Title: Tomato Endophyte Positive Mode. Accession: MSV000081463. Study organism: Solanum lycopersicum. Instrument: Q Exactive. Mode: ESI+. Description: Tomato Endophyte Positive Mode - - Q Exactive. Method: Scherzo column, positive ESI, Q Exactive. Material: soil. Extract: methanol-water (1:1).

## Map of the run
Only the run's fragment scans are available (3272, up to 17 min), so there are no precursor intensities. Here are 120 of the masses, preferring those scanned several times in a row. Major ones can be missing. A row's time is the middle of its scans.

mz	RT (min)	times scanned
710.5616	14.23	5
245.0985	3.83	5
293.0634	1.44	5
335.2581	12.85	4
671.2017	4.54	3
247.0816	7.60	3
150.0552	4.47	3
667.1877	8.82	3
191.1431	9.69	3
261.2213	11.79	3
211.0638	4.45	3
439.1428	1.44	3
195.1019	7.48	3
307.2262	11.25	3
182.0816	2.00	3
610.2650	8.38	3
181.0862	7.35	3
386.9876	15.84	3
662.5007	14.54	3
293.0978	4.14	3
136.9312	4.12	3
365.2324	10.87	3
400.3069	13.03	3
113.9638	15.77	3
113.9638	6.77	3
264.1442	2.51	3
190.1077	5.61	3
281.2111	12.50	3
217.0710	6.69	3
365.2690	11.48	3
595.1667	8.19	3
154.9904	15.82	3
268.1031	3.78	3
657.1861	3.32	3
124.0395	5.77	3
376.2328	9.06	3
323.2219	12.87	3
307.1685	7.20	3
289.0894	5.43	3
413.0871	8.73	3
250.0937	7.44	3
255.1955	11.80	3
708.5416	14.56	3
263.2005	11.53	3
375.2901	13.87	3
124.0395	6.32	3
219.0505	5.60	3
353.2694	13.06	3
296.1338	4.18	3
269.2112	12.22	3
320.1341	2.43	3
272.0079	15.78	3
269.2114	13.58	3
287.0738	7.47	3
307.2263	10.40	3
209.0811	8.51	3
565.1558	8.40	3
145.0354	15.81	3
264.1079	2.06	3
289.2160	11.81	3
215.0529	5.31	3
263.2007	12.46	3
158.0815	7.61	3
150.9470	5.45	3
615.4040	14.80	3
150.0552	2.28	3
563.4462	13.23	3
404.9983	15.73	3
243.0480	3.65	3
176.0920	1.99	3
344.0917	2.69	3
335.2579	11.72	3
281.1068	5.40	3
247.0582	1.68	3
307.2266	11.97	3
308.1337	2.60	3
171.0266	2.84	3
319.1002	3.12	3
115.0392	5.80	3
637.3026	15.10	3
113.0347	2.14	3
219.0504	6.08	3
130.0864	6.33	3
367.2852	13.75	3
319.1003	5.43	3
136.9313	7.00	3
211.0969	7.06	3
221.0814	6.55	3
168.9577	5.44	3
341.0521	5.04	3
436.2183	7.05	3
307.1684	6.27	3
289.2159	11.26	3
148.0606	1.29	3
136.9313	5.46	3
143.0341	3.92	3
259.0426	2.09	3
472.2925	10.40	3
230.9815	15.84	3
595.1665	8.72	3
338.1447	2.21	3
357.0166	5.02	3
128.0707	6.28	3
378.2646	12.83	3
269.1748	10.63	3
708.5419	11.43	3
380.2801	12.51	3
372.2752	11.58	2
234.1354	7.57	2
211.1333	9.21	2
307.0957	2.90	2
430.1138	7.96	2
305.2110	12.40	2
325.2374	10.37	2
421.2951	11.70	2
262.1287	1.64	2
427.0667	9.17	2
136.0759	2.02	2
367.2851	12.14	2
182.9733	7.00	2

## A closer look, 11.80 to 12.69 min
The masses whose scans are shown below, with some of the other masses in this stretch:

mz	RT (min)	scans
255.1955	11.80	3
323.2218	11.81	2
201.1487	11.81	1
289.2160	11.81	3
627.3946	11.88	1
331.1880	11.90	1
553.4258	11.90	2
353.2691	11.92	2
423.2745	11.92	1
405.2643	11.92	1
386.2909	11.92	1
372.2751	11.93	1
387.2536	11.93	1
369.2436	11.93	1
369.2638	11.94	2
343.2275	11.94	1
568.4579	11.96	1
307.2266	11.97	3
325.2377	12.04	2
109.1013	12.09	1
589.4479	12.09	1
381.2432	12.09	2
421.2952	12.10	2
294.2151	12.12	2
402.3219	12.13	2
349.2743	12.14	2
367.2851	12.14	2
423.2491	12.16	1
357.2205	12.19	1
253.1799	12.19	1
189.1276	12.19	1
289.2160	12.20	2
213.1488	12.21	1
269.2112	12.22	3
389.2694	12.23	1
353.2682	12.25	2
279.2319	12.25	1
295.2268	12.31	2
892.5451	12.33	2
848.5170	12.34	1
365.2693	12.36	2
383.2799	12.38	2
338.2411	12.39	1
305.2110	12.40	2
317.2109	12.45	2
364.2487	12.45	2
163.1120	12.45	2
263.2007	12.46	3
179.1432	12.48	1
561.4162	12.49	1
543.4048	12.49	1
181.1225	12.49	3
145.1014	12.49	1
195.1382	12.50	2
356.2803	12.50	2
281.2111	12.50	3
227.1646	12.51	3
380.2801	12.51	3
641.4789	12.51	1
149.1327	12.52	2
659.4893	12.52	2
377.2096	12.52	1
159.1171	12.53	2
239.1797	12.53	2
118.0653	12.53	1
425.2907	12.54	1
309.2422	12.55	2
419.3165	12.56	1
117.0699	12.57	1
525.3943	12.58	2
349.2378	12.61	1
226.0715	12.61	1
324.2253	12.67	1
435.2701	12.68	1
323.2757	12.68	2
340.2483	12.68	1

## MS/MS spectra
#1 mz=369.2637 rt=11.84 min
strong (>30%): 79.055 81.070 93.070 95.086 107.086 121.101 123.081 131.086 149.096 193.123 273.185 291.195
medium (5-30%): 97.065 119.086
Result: Ion formula C21H37O5+; adduct and structure open. (p = 1.00).
Fragment ions:
  79.055: C6H7+
  81.070: C6H9+
  93.070: C7H9+
  95.086: C7H11+
  97.065: C6H9O+
  107.086: C8H11+
  119.086: C9H11+
  123.081: C8H11O+
  131.086: C10H11+
  149.096: C10H13O+
  193.123: C12H17O2+
  273.185: C18H25O2+
  291.195: C18H27O3+

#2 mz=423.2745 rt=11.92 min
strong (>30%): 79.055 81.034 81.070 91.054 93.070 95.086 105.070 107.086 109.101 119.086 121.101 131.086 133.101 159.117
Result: Ion formula C24H39O6+; adduct and structure open. (p = 0.99).
Fragment ions:
  79.055: C6H7+
  81.034: C5H5O+
  81.070: C6H9+
  91.054: C7H7+
  93.070: C7H9+
  95.086: C7H11+
  105.070: C8H9+
  107.086: C8H11+
  109.101: C8H13+
  119.086: C9H11+
  131.086: C10H11+
  159.117: C12H15+

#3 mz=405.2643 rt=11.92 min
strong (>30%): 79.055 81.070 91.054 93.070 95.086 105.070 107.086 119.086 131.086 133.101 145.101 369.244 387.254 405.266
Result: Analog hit: Bufalin | CC12CCC(O)CC1CCC1C2CCC2(C)C(c3ccc(=O)oc3)CCC12O | [M+H]+ | delta +18.0106 | +H2O. That gives C24H37O5+. Suggests water added: a hydrated form, or a less dehydrated ion of the same compound. Treat the relationship as a lead only.
Fragment ions:
  79.055: C6H7+
  81.070: C6H9+
  91.054: C7H7+
  93.070: C7H9+
  95.086: C7H11+
  105.070: C8H9+
  107.086: C8H11+
  119.086: C9H11+
  131.086: C10H11+
  145.101: C11H13+
  369.244: C24H33O3+ (2 H2O lost)
  387.254: C24H35O4+ (H2O lost)
  405.266: precursor

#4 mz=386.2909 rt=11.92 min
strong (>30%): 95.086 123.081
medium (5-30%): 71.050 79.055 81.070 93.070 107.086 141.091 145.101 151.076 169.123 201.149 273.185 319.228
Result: Ion formula C21H40NO5+; adduct and structure open. (p = 0.98).
Fragment ions:
  71.050: C4H7O+
  79.055: C6H7+
  81.070: C6H9+
  93.070: C7H9+
  95.086: C7H11+
  107.086: C8H11+
  123.081: C8H11O+
  141.091: C8H13O2+
  145.101: C11H13+
  151.076: C9H11O2+
  169.123: C10H17O2+
  201.149: C11H21O3+
  273.185: C18H25O2+
  319.228: C20H31O3+

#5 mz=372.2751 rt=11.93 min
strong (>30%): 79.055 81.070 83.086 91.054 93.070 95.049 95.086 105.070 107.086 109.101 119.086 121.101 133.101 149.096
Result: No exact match. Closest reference: MG 18:3 ([M+NH4]+ 370.2952), shifted by +1.9793 (+O -CH2). Formula C20H34O5, [M+NH4]+. The formula is firmer than the structure.
Fragment ions:
  79.055: C6H7+
  81.070: C6H9+
  83.086: C6H11+
  91.054: C7H7+
  93.070: C7H9+
  95.049: C6H7O+
  95.086: C7H11+
  105.070: C8H9+
  107.086: C8H11+
  109.101: C8H13+
  119.086: C9H11+
  149.096: C10H13O+

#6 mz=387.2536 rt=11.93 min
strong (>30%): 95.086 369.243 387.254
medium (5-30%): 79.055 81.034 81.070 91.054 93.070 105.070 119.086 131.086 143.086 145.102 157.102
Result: Ion formula C24H35O4+; adduct and structure open. (p = 1.00). Class: Steroids and steroid derivatives.
Fragment ions:
  79.055: C6H7+
  81.034: C5H5O+
  81.070: C6H9+
  91.054: C7H7+
  93.070: C7H9+
  95.086: C7H11+
  105.070: C8H9+
  119.086: C9H11+
  131.086: C10H11+
  143.086: C11H11+
  145.102: C11H13+
  157.102: C12H13+
  369.243: C24H33O3+ (H2O lost)
  387.254: precursor

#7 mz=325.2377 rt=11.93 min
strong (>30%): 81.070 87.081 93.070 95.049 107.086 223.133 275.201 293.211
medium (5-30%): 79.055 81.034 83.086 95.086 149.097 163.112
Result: Ion formula C19H33O4+; adduct and structure open. (p = 0.99).
Fragment ions:
  79.055: C6H7+
  81.034: C5H5O+
  81.070: C6H9+
  83.086: C6H11+
  87.081: C5H11O+
  93.070: C7H9+
  95.049: C6H7O+
  95.086: C7H11+
  107.086: C8H11+
  149.097: C10H13O+
  163.112: C11H15O+
  223.133: C13H19O3+
  275.201: C18H27O2+
  293.211: C18H29O3+ (CH4O lost)

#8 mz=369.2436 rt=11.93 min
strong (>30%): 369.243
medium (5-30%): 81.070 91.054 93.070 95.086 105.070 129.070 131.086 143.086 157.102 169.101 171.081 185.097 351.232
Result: Level 3: related to the [M+H-2H2O]+ ion of Iloprost, CC#CCC(C)C(O)C=CC1C(O)CC2CC(=CCCCC(=O)O)CC21, with +C2H4O (+44.0262 Da). Ion formula C24H33O3+. The formula is firmer than the structure.
Fragment ions:
  81.070: C6H9+
  91.054: C7H7+
  93.070: C7H9+
  95.086: C7H11+
  105.070: C8H9+
  129.070: C10H9+
  131.086: C10H11+
  143.086: C11H11+
  157.102: C12H13+
  169.101: C13H13+
  185.097: C13H13O+
  351.232: C24H31O2+ (H2O lost)
  369.243: precursor

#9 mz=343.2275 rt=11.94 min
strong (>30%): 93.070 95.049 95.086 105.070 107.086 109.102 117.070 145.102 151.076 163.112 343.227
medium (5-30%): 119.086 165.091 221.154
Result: Ion formula C22H31O3+; adduct and structure open. (p = 1.00).
Fragment ions:
  93.070: C7H9+
  95.049: C6H7O+
  95.086: C7H11+
  105.070: C8H9+
  107.086: C8H11+
  109.102: C8H13+
  117.070: C9H9+
  119.086: C9H11+
  145.102: C11H13+
  151.076: C9H11O2+
  163.112: C11H15O+
  165.091: C10H13O2+
  221.154: C14H21O2+
  343.227: precursor

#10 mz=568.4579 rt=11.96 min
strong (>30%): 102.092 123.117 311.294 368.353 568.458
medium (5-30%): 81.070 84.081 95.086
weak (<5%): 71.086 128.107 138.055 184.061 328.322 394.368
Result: Ion formula C33H62NO6+; adduct and structure open. (p = 0.99). Class: Fatty Acyls.
Fragment ions:
  81.070: C6H9+
  84.081: C5H10N+
  95.086: C7H11+
  102.092: C5H12NO+
  123.117: C9H15+
  184.061: C8H10NO4+
  311.294: C20H39O2+
  368.353: C23H46NO2+
  568.458: precursor

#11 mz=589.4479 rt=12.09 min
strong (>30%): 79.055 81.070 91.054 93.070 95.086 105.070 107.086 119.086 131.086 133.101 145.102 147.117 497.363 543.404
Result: Tentative composition C36H61O6+. This ion alone may not settle the call. (p = 0.66).
Fragment ions:
  79.055: C6H7+
  81.070: C6H9+
  91.054: C7H7+
  93.070: C7H9+
  95.086: C7H11+
  105.070: C8H9+
  107.086: C8H11+
  119.086: C9H11+
  131.086: C10H11+
  145.102: C11H13+
  147.117: C11H15+
  543.404: C34H55O5+ (C2H6O lost)

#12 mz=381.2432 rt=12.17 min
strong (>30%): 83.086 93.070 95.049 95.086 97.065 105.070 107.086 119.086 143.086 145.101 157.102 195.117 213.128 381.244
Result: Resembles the [M+H]+ spectrum of Drospirenone (CC12CCC(=O)C=C1C1CC1C1C2CCC2(C)C1C1CC1C21CCC(=O)O1, m/z 367.2268); the precursor differs by +CH2. Likely C25H32O3, observed as [M+H]+. The scaffold is a hypothesis.
Fragment ions:
  83.086: C6H11+
  93.070: C7H9+
  95.049: C6H7O+
  95.086: C7H11+
  97.065: C6H9O+
  105.070: C8H9+
  107.086: C8H11+
  119.086: C9H11+
  143.086: C11H11+
  145.101: C11H13+
  157.102: C12H13+
  195.117: C15H15+
  381.244: precursor

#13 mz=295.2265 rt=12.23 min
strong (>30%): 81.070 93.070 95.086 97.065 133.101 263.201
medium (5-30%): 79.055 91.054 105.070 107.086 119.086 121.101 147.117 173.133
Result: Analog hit: FA 18:4 | [M+H]+ | delta +18.0106 | +H2O. That gives C18H31O3+. The link is tentative.
Fragment ions:
  79.055: C6H7+
  81.070: C6H9+
  91.054: C7H7+
  93.070: C7H9+
  95.086: C7H11+
  97.065: C6H9O+
  105.070: C8H9+
  107.086: C8H11+
  119.086: C9H11+
  147.117: C11H15+

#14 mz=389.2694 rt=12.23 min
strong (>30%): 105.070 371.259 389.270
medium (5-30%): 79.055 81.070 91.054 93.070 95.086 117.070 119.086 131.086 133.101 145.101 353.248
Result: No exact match. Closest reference: Gitoxigenin, CC12CCC(O)CC1CCC1C2CCC2(C)C(C3=CC(=O)OC3)C(O)CC12O ([M+H-H2O]+ 373.2373), shifted by +16.0313 (+CH4). That gives C24H37O4+. Treat the relationship as a lead only.
Fragment ions:
  79.055: C6H7+
  81.070: C6H9+
  91.054: C7H7+
  93.070: C7H9+
  95.086: C7H11+
  105.070: C8H9+
  117.070: C9H9+
  119.086: C9H11+
  131.086: C10H11+
  145.101: C11H13+
  353.248: C24H33O2+ (2 H2O lost)
  371.259: C24H35O3+ (H2O lost)
  389.270: precursor

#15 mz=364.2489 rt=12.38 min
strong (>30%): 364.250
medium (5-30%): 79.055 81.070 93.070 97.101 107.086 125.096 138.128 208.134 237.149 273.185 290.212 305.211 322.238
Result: Ion formula C21H34NO4+; adduct and structure open. (p = 0.96).
Fragment ions:
  79.055: C6H7+
  81.070: C6H9+
  93.070: C7H9+
  97.101: C7H13+
  107.086: C8H11+
  125.096: C8H13O+
  138.128: C9H16N+
  208.134: C12H18NO2+
  237.149: C14H21O3+
  273.185: C18H25O2+ (C3H9NO2 lost)
  290.212: C18H28NO2+ (C3H6O2 lost)
  305.211: C19H29O3+ (C2H5NO lost)
  322.238: C19H32NO3+ (C2H2O lost)
  364.250: precursor

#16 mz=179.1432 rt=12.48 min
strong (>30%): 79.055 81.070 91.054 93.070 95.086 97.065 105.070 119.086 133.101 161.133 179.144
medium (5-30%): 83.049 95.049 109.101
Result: Ion formula C12H19O+; adduct and structure open. (p = 1.00).
Fragment ions:
  79.055: C6H7+
  81.070: C6H9+ (C6H10O lost)
  83.049: C5H7O+ (C7H12 lost)
  91.054: C7H7+ (C5H12O lost)
  93.070: C7H9+ (C5H10O lost)
  95.049: C6H7O+ (C6H12 lost)
  95.086: C7H11+ (C5H8O lost)
  97.065: C6H9O+ (C6H10 lost)
  105.070: C8H9+ (C4H10O lost)
  109.101: C8H13+ (C4H6O lost)
  119.086: C9H11+ (C3H8O lost)
  161.133: C12H17+ (H2O lost)
  179.144: precursor

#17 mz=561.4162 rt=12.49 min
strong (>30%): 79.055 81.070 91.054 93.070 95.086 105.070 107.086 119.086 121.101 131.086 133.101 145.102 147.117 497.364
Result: Tentative composition C34H57O6+. (p = 0.81).
Fragment ions:
  79.055: C6H7+
  81.070: C6H9+
  91.054: C7H7+
  93.070: C7H9+
  95.086: C7H11+
  105.070: C8H9+
  107.086: C8H11+
  119.086: C9H11+
  131.086: C10H11+
  145.102: C11H13+
  147.117: C11H15+
  497.364: C32H49O4+

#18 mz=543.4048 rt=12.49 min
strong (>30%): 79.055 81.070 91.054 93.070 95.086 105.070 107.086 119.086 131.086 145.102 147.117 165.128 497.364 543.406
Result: Ion formula C34H55O5+; adduct and structure open. (p = 0.98).
Fragment ions:
  79.055: C6H7+
  81.070: C6H9+
  91.054: C7H7+
  93.070: C7H9+
  95.086: C7H11+
  105.070: C8H9+
  107.086: C8H11+
  119.086: C9H11+
  131.086: C10H11+
  145.102: C11H13+
  147.117: C11H15+
  165.128: C11H17O+
  497.364: C32H49O4+ (C2H6O lost)
  543.406: precursor

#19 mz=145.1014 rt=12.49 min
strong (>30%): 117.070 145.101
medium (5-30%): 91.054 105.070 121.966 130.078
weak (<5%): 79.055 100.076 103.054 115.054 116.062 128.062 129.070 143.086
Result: Ion formula C11H13+; adduct and structure open. (p = 1.00).
Fragment ions:
  79.055: C6H7+ (C5H6 lost)
  91.054: C7H7+ (C4H6 lost)
  103.054: C8H7+ (C3H6 lost)
  105.070: C8H9+ (C3H4 lost)
  115.054: C9H7+ (C2H6 lost)
  117.070: C9H9+ (C2H4 lost)
  129.070: C10H9+ (CH4 lost)
  130.078: C10H10+•
  145.101: precursor

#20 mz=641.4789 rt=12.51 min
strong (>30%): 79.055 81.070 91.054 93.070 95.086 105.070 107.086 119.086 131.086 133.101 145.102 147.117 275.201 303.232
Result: Ion formula C40H65O6+; adduct and structure open. (p = 0.98).
Fragment ions:
  79.055: C6H7+
  81.070: C6H9+
  91.054: C7H7+
  93.070: C7H9+
  95.086: C7H11+
  105.070: C8H9+
  107.086: C8H11+
  119.086: C9H11+
  131.086: C10H11+
  145.102: C11H13+
  147.117: C11H15+
  275.201: C18H27O2+
  303.232: C20H31O2+

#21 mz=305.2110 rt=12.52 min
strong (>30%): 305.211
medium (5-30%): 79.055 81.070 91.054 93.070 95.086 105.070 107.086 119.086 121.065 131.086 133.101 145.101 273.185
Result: Ion formula C19H29O3+; adduct and structure open. (p = 1.00).
Fragment ions:
  79.055: C6H7+
  81.070: C6H9+
  91.054: C7H7+
  93.070: C7H9+
  95.086: C7H11+
  105.070: C8H9+
  107.086: C8H11+
  119.086: C9H11+
  121.065: C8H9O+
  131.086: C10H11+
  145.101: C11H13+
  273.185: C18H25O2+ (CH4O lost)
  305.211: precursor

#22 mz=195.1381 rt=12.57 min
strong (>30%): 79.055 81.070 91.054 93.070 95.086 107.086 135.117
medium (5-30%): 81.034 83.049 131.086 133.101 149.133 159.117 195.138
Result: Ion formula C12H19O2+; adduct and structure open. Possibly formed in the source. (p = 1.00).
Fragment ions:
  79.055: C6H7+
  81.034: C5H5O+
  81.070: C6H9+
  83.049: C5H7O+
  91.054: C7H7+
  93.070: C7H9+
  95.086: C7H11+
  107.086: C8H11+ (C4H8O2 lost)
  131.086: C10H11+
  135.117: C10H15+ (C2H4O2 lost)
  149.133: C11H17+ (CH2O2 lost)
  159.117: C12H15+ (2 H2O lost)
  195.138: precursor

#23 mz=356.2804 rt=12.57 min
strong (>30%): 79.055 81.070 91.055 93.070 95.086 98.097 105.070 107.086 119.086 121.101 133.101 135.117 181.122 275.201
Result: Ion formula C20H38NO4+; adduct and structure open. (p = 0.94).
Fragment ions:
  79.055: C6H7+
  81.070: C6H9+
  91.055: C7H7+
  93.070: C7H9+
  95.086: C7H11+
  98.097: C6H12N+
  105.070: C8H9+
  107.086: C8H11+
  119.086: C9H11+
  135.117: C10H15+
  181.122: C11H17O2+
  275.201: C18H27O2+

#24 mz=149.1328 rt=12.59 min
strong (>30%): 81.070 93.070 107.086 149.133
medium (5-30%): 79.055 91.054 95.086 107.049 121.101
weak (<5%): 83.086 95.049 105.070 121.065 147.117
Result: Ion formula C11H17+; adduct and structure open. (p = 1.00).
Fragment ions:
  79.055: C6H7+ (C5H10 lost)
  81.070: C6H9+ (C5H8 lost)
  83.086: C6H11+ (C5H6 lost)
  91.054: C7H7+ (C4H10 lost)
  93.070: C7H9+ (C4H8 lost)
  95.086: C7H11+ (C4H6 lost)
  105.070: C8H9+ (C3H8 lost)
  107.086: C8H11+ (C3H6 lost)
  149.133: precursor

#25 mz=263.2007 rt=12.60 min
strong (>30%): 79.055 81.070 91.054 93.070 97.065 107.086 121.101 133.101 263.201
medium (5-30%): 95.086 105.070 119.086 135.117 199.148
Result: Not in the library, but it fragments like nandrolone (CC12CCC3C4=C(CCC3C1CCC2O)CC(=O)CC4) offset by -12.0000 = -C. That gives C17H26O2 ([M+H]+). Treat the relationship as a lead only.
Fragment ions:
  79.055: C6H7+
  81.070: C6H9+
  91.054: C7H7+
  93.070: C7H9+
  95.086: C7H11+
  97.065: C6H9O+
  105.070: C8H9+
  107.086: C8H11+
  119.086: C9H11+
  135.117: C10H15+
  199.148: C15H19+
  263.201: precursor

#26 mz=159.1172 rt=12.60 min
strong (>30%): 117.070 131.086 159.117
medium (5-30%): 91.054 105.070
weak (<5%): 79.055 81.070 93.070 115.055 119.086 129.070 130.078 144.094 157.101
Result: Ion formula C12H15+; adduct and structure open. (p = 1.00).
Fragment ions:
  79.055: C6H7+ (C6H8 lost)
  81.070: C6H9+ (C6H6 lost)
  91.054: C7H7+ (C5H8 lost)
  93.070: C7H9+ (C5H6 lost)
  105.070: C8H9+ (C4H6 lost)
  117.070: C9H9+ (C3H6 lost)
  129.070: C10H9+ (C2H6 lost)
  131.086: C10H11+ (C2H4 lost)
  159.117: precursor

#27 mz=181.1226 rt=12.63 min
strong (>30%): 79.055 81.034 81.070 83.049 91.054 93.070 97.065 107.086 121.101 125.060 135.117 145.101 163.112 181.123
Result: Tentative: Dihydroactinidiolide (C11H16O2, [M+H]+), CC1(C)CCCC2(C)OC(=O)C=C12, or a close isomer. Belongs to Organoheterocyclic compounds / Benzofurans.
Fragment ions:
  79.055: C6H7+
  81.070: C6H9+
  83.049: C5H7O+ (C6H10O lost)
  91.054: C7H7+ (C4H10O2 lost)
  93.070: C7H9+ (C4H8O2 lost)
  97.065: C6H9O+ (C5H8O lost)
  107.086: C8H11+ (C3H6O2 lost)
  125.060: C7H9O2+ (C4H8 lost)
  135.117: C10H15+ (CH2O2 lost)
  145.101: C11H13+ (2 H2O lost)
  163.112: C11H15O+ (H2O lost)
  181.123: precursor

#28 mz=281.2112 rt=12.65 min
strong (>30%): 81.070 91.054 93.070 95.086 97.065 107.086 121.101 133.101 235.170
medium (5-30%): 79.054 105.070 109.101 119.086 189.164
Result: C17H29O3+; most likely C17H28O3 as [M+H]+. No structure assigned. (p = 0.90).
Fragment ions:
  79.054: C6H7+
  81.070: C6H9+
  91.054: C7H7+
  93.070: C7H9+
  95.086: C7H11+
  97.065: C6H9O+
  105.070: C8H9+
  107.086: C8H11+
  109.101: C8H13+
  119.086: C9H11+
  189.164: C14H21+ (C3H8O3 lost)
  235.170: C15H23O2+ (C2H6O lost)

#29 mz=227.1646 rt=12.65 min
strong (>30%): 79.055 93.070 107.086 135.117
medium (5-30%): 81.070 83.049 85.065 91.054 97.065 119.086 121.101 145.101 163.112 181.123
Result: Ion formula C13H23O3+; adduct and structure open. (p = 1.00).
Fragment ions:
  79.055: C6H7+
  81.070: C6H9+
  83.049: C5H7O+
  85.065: C5H9O+
  91.054: C7H7+
  93.070: C7H9+
  97.065: C6H9O+
  107.086: C8H11+
  119.086: C9H11+
  135.117: C10H15+ (C3H8O3 lost)
  145.101: C11H13+
  163.112: C11H15O+
  181.123: C11H17O2+ (C2H6O lost)

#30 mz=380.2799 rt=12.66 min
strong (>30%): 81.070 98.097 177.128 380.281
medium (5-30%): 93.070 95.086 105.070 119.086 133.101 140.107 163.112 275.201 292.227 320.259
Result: Ion formula C22H38NO4+; adduct and structure open. (p = 0.99).
Fragment ions:
  81.070: C6H9+
  93.070: C7H9+
  95.086: C7H11+
  98.097: C6H12N+
  105.070: C8H9+
  119.086: C9H11+
  140.107: C8H14NO+
  163.112: C11H15O+
  177.128: C12H17O+
  275.201: C18H27O2+
  292.227: C18H30NO2+ (C4H8O2 lost)
  320.259: C20H34NO2+ (C2H4O2 lost)
  380.281: precursor

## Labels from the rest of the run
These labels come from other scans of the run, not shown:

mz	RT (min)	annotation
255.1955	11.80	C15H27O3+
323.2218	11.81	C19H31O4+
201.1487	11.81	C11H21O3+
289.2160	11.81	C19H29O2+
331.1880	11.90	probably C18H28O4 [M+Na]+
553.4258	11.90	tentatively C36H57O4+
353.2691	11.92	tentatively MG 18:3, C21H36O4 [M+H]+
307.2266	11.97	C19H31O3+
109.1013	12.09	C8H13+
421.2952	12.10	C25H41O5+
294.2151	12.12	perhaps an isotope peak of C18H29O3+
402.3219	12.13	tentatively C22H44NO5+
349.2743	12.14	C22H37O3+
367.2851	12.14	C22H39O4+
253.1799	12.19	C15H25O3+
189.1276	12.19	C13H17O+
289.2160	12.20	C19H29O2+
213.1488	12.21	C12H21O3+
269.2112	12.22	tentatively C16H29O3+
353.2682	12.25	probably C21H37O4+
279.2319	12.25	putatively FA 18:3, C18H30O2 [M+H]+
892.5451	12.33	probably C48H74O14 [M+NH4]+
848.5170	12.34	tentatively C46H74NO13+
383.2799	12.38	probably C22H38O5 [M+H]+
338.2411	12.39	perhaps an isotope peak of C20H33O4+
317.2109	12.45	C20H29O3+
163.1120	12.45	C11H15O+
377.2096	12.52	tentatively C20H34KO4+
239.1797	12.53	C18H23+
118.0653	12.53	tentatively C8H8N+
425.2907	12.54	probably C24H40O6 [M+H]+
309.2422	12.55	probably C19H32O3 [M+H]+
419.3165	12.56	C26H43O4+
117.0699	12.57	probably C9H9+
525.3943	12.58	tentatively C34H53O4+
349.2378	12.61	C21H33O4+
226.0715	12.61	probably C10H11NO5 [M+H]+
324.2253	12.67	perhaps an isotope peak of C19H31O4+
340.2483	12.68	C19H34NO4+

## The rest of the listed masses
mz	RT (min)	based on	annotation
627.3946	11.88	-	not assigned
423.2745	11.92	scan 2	C24H39O6+
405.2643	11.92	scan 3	C24H37O5+
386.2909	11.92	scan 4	C21H40NO5+
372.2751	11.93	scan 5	probably C20H34O5 [M+NH4]+
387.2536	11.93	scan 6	C24H35O4+
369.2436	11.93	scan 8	C24H33O3+
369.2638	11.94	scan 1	C21H37O5+
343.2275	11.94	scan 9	C22H31O3+
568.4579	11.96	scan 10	C33H62NO6+
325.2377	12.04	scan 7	C19H33O4+
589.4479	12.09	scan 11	tentatively C36H61O6+
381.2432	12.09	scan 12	probably C25H32O3 [M+H]+
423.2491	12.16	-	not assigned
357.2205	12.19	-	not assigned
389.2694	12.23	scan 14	C24H37O4+
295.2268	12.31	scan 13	C18H31O3+
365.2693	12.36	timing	probably [M+H-H2O]+ of the molecule that gives 383.2799 (C22H38O5)
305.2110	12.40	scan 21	C19H29O3+
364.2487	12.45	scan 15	C21H34NO4+
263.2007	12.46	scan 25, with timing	probably [M+H-H2O]+ of the molecule that gives 281.2111 (C17H28O3)
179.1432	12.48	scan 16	C12H19O+
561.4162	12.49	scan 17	tentatively C34H57O6+
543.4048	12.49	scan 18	C34H55O5+
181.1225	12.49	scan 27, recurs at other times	tentatively Dihydroactinidiolide or an isomer, C11H16O2 [M+H]+ (perhaps background, or a peak's tail)
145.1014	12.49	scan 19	C11H13+
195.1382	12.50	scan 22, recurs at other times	C12H19O2+ (perhaps background, or a peak's tail)
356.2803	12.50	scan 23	C20H38NO4+
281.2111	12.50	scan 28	probably C17H28O3 [M+H]+
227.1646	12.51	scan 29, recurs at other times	C13H23O3+ (perhaps background, or a peak's tail)
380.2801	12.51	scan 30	C22H38NO4+
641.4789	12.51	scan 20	C40H65O6+
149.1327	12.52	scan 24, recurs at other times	C11H17+ (perhaps background, or a peak's tail)
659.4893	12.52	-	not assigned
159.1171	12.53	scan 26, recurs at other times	C12H15+ (perhaps background, or a peak's tail)
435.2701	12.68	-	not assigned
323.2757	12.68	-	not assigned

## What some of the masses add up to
- At 12.38 min, 2 masses probably come from one molecule, C22H38O5: 383.2799 [M+H]+ and 365.2693 [M+H-H2O]+.
- At 12.50 min, 2 masses probably come from one molecule, C17H28O3: 281.2111 [M+H]+ and 263.2007 [M+H-H2O]+.